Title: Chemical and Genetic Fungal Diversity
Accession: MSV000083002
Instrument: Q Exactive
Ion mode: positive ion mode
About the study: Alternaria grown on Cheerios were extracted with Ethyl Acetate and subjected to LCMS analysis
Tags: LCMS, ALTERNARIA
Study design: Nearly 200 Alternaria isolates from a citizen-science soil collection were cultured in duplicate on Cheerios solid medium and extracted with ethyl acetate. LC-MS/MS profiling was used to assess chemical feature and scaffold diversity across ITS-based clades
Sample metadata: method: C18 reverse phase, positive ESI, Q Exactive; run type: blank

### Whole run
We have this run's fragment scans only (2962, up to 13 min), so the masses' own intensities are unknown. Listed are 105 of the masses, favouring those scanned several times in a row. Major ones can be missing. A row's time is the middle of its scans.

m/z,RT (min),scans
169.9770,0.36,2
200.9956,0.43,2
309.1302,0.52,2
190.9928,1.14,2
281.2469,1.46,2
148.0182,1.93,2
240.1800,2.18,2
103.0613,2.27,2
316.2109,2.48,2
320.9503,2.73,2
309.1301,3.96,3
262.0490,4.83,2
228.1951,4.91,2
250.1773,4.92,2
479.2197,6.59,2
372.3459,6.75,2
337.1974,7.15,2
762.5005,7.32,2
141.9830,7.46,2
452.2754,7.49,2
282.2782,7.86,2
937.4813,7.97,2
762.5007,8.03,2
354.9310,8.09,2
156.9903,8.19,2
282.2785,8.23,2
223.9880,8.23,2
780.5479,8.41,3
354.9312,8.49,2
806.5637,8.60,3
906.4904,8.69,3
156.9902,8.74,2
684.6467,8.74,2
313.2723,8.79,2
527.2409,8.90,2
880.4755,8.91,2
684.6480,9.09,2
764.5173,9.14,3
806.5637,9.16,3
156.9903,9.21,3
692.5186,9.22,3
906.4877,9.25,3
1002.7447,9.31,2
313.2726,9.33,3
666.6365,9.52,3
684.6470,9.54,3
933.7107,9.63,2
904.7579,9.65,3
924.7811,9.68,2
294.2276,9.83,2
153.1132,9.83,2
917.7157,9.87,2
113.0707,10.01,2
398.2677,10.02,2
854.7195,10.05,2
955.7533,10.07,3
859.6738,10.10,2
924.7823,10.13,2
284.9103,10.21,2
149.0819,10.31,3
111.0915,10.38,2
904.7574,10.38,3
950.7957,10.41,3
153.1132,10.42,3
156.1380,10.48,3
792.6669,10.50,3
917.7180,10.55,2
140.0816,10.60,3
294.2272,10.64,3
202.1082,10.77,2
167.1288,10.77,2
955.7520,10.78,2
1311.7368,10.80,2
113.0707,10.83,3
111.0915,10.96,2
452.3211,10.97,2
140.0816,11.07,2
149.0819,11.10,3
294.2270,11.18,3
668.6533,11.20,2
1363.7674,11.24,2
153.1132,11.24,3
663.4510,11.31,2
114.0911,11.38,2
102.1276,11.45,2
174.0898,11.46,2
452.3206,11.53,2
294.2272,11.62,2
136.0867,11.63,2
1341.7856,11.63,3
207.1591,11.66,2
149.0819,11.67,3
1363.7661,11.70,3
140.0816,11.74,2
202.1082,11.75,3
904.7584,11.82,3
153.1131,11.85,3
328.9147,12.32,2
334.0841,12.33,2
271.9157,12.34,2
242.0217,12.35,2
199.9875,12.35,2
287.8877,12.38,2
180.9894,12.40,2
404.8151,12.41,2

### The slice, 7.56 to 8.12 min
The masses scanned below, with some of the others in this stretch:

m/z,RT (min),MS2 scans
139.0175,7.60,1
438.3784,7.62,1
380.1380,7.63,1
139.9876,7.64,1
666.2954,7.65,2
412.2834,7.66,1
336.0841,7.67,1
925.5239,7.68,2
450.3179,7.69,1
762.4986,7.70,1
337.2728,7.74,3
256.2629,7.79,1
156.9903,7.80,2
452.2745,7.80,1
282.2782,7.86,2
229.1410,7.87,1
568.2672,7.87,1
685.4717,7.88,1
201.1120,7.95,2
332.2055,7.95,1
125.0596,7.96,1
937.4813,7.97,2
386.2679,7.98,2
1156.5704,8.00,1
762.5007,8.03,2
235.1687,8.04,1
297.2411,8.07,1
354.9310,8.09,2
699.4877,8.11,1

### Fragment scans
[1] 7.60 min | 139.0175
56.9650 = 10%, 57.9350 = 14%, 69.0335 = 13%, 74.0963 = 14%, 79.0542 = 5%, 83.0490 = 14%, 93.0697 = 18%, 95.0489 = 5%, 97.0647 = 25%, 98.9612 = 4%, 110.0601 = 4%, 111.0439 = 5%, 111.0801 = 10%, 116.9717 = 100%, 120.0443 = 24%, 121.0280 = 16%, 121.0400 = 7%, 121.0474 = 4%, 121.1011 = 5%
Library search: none. No confident formula.

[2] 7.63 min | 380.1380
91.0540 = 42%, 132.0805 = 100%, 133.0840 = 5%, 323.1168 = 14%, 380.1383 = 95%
[M+H]+ of C24H17N3O2, probably Benzomalvin B, CN1C(=O)c2ccccc2-n2c(nc3ccccc3c2=O)C1=Cc1ccccc1. Confidence 0.73. Likely class: Pyrimidodiazepines.
Chance of each structure for C24H17N3O2 [M+H]+:
  Benzomalvin B, CN1C(=O)c2ccccc2-n2c(nc3ccccc3c2=O)C1=Cc1ccccc1, p=73%
  not listed, p=27%

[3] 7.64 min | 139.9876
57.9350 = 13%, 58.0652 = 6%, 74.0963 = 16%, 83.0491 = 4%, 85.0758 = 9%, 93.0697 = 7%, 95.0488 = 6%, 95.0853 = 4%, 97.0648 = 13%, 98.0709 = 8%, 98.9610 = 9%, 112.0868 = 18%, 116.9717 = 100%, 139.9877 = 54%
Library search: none. No confident formula.

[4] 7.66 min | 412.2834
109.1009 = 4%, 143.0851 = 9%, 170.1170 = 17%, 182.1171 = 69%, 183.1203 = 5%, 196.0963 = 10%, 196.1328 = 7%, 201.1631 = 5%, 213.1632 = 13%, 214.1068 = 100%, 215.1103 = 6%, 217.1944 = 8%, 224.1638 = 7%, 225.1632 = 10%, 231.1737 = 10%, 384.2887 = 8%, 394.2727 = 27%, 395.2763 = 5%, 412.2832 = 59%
The ion is C26H38NO3+. Confidence 0.99. Likely class: Prenol lipids.

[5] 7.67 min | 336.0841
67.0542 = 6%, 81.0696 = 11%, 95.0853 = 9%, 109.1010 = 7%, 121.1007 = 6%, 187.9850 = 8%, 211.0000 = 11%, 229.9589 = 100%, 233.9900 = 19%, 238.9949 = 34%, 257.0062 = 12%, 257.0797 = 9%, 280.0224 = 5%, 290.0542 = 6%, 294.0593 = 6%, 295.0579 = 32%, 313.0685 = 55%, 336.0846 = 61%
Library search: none. No confident formula. Low-mass fragments fit 121.1007 C9H13+, 109.1010 C8H13+, 95.0853 C7H11+, 81.0696 C6H9+, 67.0542 C5H7+.

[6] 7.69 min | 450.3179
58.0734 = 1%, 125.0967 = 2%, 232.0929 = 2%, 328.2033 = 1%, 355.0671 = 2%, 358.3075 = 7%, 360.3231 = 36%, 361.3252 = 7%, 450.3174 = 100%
Tentative composition C24H45NNaO5+. Confidence 0.66.

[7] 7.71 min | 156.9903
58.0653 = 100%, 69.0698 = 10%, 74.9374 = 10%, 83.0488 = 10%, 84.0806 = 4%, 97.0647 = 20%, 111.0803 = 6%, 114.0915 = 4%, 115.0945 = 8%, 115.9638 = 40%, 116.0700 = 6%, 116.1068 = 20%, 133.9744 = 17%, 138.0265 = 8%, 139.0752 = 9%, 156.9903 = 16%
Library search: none. No confident formula.

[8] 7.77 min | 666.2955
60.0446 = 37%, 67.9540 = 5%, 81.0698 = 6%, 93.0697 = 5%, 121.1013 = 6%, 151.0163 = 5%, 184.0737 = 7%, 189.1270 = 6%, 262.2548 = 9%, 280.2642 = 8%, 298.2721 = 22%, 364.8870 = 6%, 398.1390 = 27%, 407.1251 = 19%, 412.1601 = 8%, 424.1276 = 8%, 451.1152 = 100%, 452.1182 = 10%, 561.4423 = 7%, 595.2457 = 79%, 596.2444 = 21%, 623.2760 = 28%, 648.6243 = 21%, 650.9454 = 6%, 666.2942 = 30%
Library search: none. No confident formula. Low-mass fragments fit 121.1013 C9H13+, 93.0697 C7H9+, 81.0698 C6H9+, 60.0446 C2H6NO+.

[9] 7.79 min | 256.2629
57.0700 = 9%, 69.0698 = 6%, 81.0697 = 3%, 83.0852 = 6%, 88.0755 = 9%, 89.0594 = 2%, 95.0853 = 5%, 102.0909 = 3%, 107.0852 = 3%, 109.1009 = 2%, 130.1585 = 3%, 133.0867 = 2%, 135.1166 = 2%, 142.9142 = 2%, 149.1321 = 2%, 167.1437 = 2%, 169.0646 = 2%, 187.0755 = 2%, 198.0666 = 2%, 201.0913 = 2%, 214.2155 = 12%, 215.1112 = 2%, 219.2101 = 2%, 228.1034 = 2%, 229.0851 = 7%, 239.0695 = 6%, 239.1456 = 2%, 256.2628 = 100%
Ion C16H34NO+, likely [M+H]+ of C16H33NO; structure open. Confidence 0.86.
Chance of each structure for C16H33NO [M+H]+:
  Palmitamide, CCCCCCCCCCCCCCCC(N)=O, p=26%
  not listed, p=74%

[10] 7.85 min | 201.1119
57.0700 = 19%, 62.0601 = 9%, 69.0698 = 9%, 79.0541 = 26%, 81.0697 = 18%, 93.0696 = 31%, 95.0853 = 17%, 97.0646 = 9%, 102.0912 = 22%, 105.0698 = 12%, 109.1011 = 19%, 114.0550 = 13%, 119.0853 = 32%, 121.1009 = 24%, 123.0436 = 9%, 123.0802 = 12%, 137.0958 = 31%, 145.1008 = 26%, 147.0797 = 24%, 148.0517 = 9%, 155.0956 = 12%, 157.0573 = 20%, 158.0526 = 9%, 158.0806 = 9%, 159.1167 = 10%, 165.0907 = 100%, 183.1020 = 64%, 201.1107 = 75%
Ion C10H17O4+, likely [M+H]+ of C10H16O4; structure open. Confidence 0.89.

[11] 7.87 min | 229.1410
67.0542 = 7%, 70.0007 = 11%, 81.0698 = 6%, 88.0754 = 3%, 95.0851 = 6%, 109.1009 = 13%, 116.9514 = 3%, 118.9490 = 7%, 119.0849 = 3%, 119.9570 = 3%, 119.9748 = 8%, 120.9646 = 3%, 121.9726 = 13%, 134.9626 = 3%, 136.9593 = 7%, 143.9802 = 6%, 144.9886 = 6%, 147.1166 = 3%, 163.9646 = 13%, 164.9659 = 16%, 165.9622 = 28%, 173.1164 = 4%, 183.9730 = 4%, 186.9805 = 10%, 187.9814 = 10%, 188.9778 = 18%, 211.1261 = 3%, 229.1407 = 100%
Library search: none. No confident formula.

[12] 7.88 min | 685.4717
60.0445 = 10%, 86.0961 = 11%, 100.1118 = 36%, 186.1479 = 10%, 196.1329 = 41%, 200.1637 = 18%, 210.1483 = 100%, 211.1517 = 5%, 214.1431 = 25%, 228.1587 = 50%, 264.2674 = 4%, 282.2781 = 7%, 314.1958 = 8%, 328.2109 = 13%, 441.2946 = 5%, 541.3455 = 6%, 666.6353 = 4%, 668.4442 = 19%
Ion C35H65N4O9+, likely [M+NH4]+ of C35H61N3O9; structure open. Confidence 1.00. Likely class: Peptidomimetics.
Chance of each structure for C35H61N3O9 [M+NH4]+:
  Enniatin A1, CCC(C)C1C(=O)OC(C(C)C)C(=O)N(C)C(C(C)CC)C(=O)OC(C(C)C)C(=O)N(C)C(C(C)C)C(=O)OC(C(C)C)C(=O)N1C, p=10%
  CCC(C)C1C(=O)OC(C(C)C)C(=O)N(C)C(CC(C)C)C(=O)OC(C(C)C)C(=O)N(C)C(C(C)C)C(=O)OC(C(C)C)C(=O)N1C, p=3%
  not listed, p=87%

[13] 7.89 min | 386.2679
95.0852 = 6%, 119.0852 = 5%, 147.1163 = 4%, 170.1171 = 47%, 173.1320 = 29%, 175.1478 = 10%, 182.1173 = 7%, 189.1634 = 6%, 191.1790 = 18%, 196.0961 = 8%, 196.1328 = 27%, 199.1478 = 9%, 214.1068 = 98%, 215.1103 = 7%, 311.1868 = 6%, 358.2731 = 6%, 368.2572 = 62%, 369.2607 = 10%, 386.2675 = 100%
Ion C24H36NO3+, likely [M+H]+ of C24H35NO3; structure open. Confidence 0.92.

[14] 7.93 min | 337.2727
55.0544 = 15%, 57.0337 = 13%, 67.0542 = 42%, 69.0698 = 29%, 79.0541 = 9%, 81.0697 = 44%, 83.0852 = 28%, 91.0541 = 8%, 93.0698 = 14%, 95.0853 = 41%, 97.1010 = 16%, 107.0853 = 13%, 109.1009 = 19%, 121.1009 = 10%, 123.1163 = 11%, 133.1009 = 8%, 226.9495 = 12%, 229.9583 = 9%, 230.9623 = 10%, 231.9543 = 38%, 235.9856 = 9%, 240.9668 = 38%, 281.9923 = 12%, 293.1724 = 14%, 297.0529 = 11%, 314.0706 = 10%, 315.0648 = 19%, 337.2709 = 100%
Likely the lipid MG 18:2 (C21H38O4, [M+H-H2O]+). Confidence 0.72.

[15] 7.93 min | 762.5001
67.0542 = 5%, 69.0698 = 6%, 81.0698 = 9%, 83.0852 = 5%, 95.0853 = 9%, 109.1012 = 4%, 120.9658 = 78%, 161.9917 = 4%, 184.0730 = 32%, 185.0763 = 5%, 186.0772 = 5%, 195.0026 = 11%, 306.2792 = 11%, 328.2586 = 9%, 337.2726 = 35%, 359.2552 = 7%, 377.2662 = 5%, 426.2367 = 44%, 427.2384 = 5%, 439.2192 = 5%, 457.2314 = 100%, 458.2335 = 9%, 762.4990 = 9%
Likely LNAPE 18:2/N-18:2, CCCCCC=CCC=CCCCCCCCC(=O)NCCOP(=O)(O)OCC(O)COC(=O)CCCCCCCC=CCC=CCCCCC or a close isomer (C41H74NO8P, [M+Na]+). Confidence 0.71.
Chance of each structure for C41H74NO8P [M+Na]+:
  LNAPE 18:2/N-18:2, CCCCCC=CCC=CCCCCCCCC(=O)NCCOP(=O)(O)OCC(O)COC(=O)CCCCCCCC=CCC=CCCCCC, p=44%
  not listed, p=56%

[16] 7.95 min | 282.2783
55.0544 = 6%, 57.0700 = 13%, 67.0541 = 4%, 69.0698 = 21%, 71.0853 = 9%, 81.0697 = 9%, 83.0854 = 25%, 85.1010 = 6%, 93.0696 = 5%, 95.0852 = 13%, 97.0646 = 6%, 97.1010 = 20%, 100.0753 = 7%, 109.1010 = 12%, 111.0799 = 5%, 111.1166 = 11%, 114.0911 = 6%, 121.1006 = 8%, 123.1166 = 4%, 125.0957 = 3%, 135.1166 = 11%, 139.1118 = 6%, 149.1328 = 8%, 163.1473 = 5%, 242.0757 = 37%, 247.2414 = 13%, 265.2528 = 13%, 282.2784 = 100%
The ion is C18H36NO+. Confidence 0.99. Likely class: Fatty Acyls.

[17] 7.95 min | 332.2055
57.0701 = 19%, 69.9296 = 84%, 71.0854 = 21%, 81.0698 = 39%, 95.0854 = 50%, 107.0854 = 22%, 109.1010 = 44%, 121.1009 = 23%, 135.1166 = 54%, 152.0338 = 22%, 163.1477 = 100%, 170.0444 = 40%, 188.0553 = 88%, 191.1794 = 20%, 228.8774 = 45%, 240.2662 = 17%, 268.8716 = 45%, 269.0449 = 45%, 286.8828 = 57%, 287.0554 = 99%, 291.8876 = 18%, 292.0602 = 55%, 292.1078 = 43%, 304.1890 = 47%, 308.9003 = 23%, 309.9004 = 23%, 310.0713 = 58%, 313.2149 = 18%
Tentative composition C16H30NO6+. This spectrum alone may not be enough to confirm it.

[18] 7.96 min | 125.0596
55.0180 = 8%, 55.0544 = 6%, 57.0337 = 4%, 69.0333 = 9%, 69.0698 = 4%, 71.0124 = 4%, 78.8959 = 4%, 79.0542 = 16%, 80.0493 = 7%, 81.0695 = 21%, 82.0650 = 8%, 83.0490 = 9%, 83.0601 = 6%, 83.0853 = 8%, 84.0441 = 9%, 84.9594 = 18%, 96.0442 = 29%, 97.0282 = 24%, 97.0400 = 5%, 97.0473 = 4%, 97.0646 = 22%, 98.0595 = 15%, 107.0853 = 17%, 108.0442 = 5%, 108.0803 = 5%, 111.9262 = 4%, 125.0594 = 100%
The ion is C7H9O2+. This scan alone may not settle the call.

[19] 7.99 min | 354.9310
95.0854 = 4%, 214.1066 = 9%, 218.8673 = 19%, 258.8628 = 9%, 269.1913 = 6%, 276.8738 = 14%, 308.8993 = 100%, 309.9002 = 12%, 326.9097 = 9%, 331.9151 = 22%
Likely inorganic or metal-containing ion. Confidence 0.80.

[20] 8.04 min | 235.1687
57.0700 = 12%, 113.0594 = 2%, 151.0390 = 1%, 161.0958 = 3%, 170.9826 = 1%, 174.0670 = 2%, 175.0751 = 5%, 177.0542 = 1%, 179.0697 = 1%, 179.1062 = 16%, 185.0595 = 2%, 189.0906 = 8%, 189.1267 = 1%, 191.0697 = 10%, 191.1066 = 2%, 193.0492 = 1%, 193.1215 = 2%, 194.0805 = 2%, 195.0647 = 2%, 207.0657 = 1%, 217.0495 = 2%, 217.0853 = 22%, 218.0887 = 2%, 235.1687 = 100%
Ion C15H23O2+, likely [M+H]+ of C15H22O2; structure open.

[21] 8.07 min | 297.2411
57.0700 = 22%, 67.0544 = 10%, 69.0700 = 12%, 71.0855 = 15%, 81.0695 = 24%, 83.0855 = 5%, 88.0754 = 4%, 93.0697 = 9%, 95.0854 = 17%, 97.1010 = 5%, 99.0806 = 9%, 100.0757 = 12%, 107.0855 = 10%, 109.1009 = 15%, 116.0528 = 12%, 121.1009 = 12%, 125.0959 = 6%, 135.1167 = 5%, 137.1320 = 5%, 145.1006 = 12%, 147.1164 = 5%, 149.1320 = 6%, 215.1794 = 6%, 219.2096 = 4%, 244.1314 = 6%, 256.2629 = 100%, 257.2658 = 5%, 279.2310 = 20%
The ion is C18H33O3+. May be an in-source fragment. Confidence 1.00.

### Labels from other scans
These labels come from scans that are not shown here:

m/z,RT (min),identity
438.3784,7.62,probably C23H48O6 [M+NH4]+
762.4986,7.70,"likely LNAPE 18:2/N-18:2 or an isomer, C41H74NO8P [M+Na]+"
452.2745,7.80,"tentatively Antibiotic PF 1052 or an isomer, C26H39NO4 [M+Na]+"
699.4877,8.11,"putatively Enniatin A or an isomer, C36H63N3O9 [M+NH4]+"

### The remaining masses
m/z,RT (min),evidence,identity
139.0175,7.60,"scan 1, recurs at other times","no label (perhaps background, or a peak's tail)"
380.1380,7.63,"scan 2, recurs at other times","likely Benzomalvin B, C24H17N3O2 [M+H]+ (perhaps background, or a peak's tail)"
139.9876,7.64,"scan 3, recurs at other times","no label (perhaps background, or a peak's tail)"
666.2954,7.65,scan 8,no label
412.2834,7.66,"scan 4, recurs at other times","C26H38NO3+ (perhaps background, or a peak's tail)"
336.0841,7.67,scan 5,no label
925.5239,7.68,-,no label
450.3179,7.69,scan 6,tentatively C24H45NNaO5+
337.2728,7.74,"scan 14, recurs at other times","likely MG 18:2, C21H38O4 [M+H-H2O]+ (perhaps background, or a peak's tail)"
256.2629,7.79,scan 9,probably C16H33NO [M+H]+
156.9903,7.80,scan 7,no label
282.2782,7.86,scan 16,C18H36NO+
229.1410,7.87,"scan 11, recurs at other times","no label (perhaps background, or a peak's tail)"
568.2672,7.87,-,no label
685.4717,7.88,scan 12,probably C35H61N3O9 [M+NH4]+
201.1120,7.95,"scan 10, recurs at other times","probably C10H16O4 [M+H]+ (perhaps background, or a peak's tail)"
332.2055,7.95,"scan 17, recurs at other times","tentatively C16H30NO6+ (perhaps background, or a peak's tail)"
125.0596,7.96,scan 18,probably C7H9O2+
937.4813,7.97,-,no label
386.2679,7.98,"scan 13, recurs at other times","probably C24H35NO3 [M+H]+ (perhaps background, or a peak's tail)"
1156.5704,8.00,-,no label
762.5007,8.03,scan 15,"likely LNAPE 18:2/N-18:2 or an isomer, C41H74NO8P [M+Na]+"
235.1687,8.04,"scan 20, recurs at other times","probably C15H22O2 [M+H]+ (perhaps background, or a peak's tail)"
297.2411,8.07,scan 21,C18H33O3+
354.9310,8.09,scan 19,probably an inorganic or metal-containing ion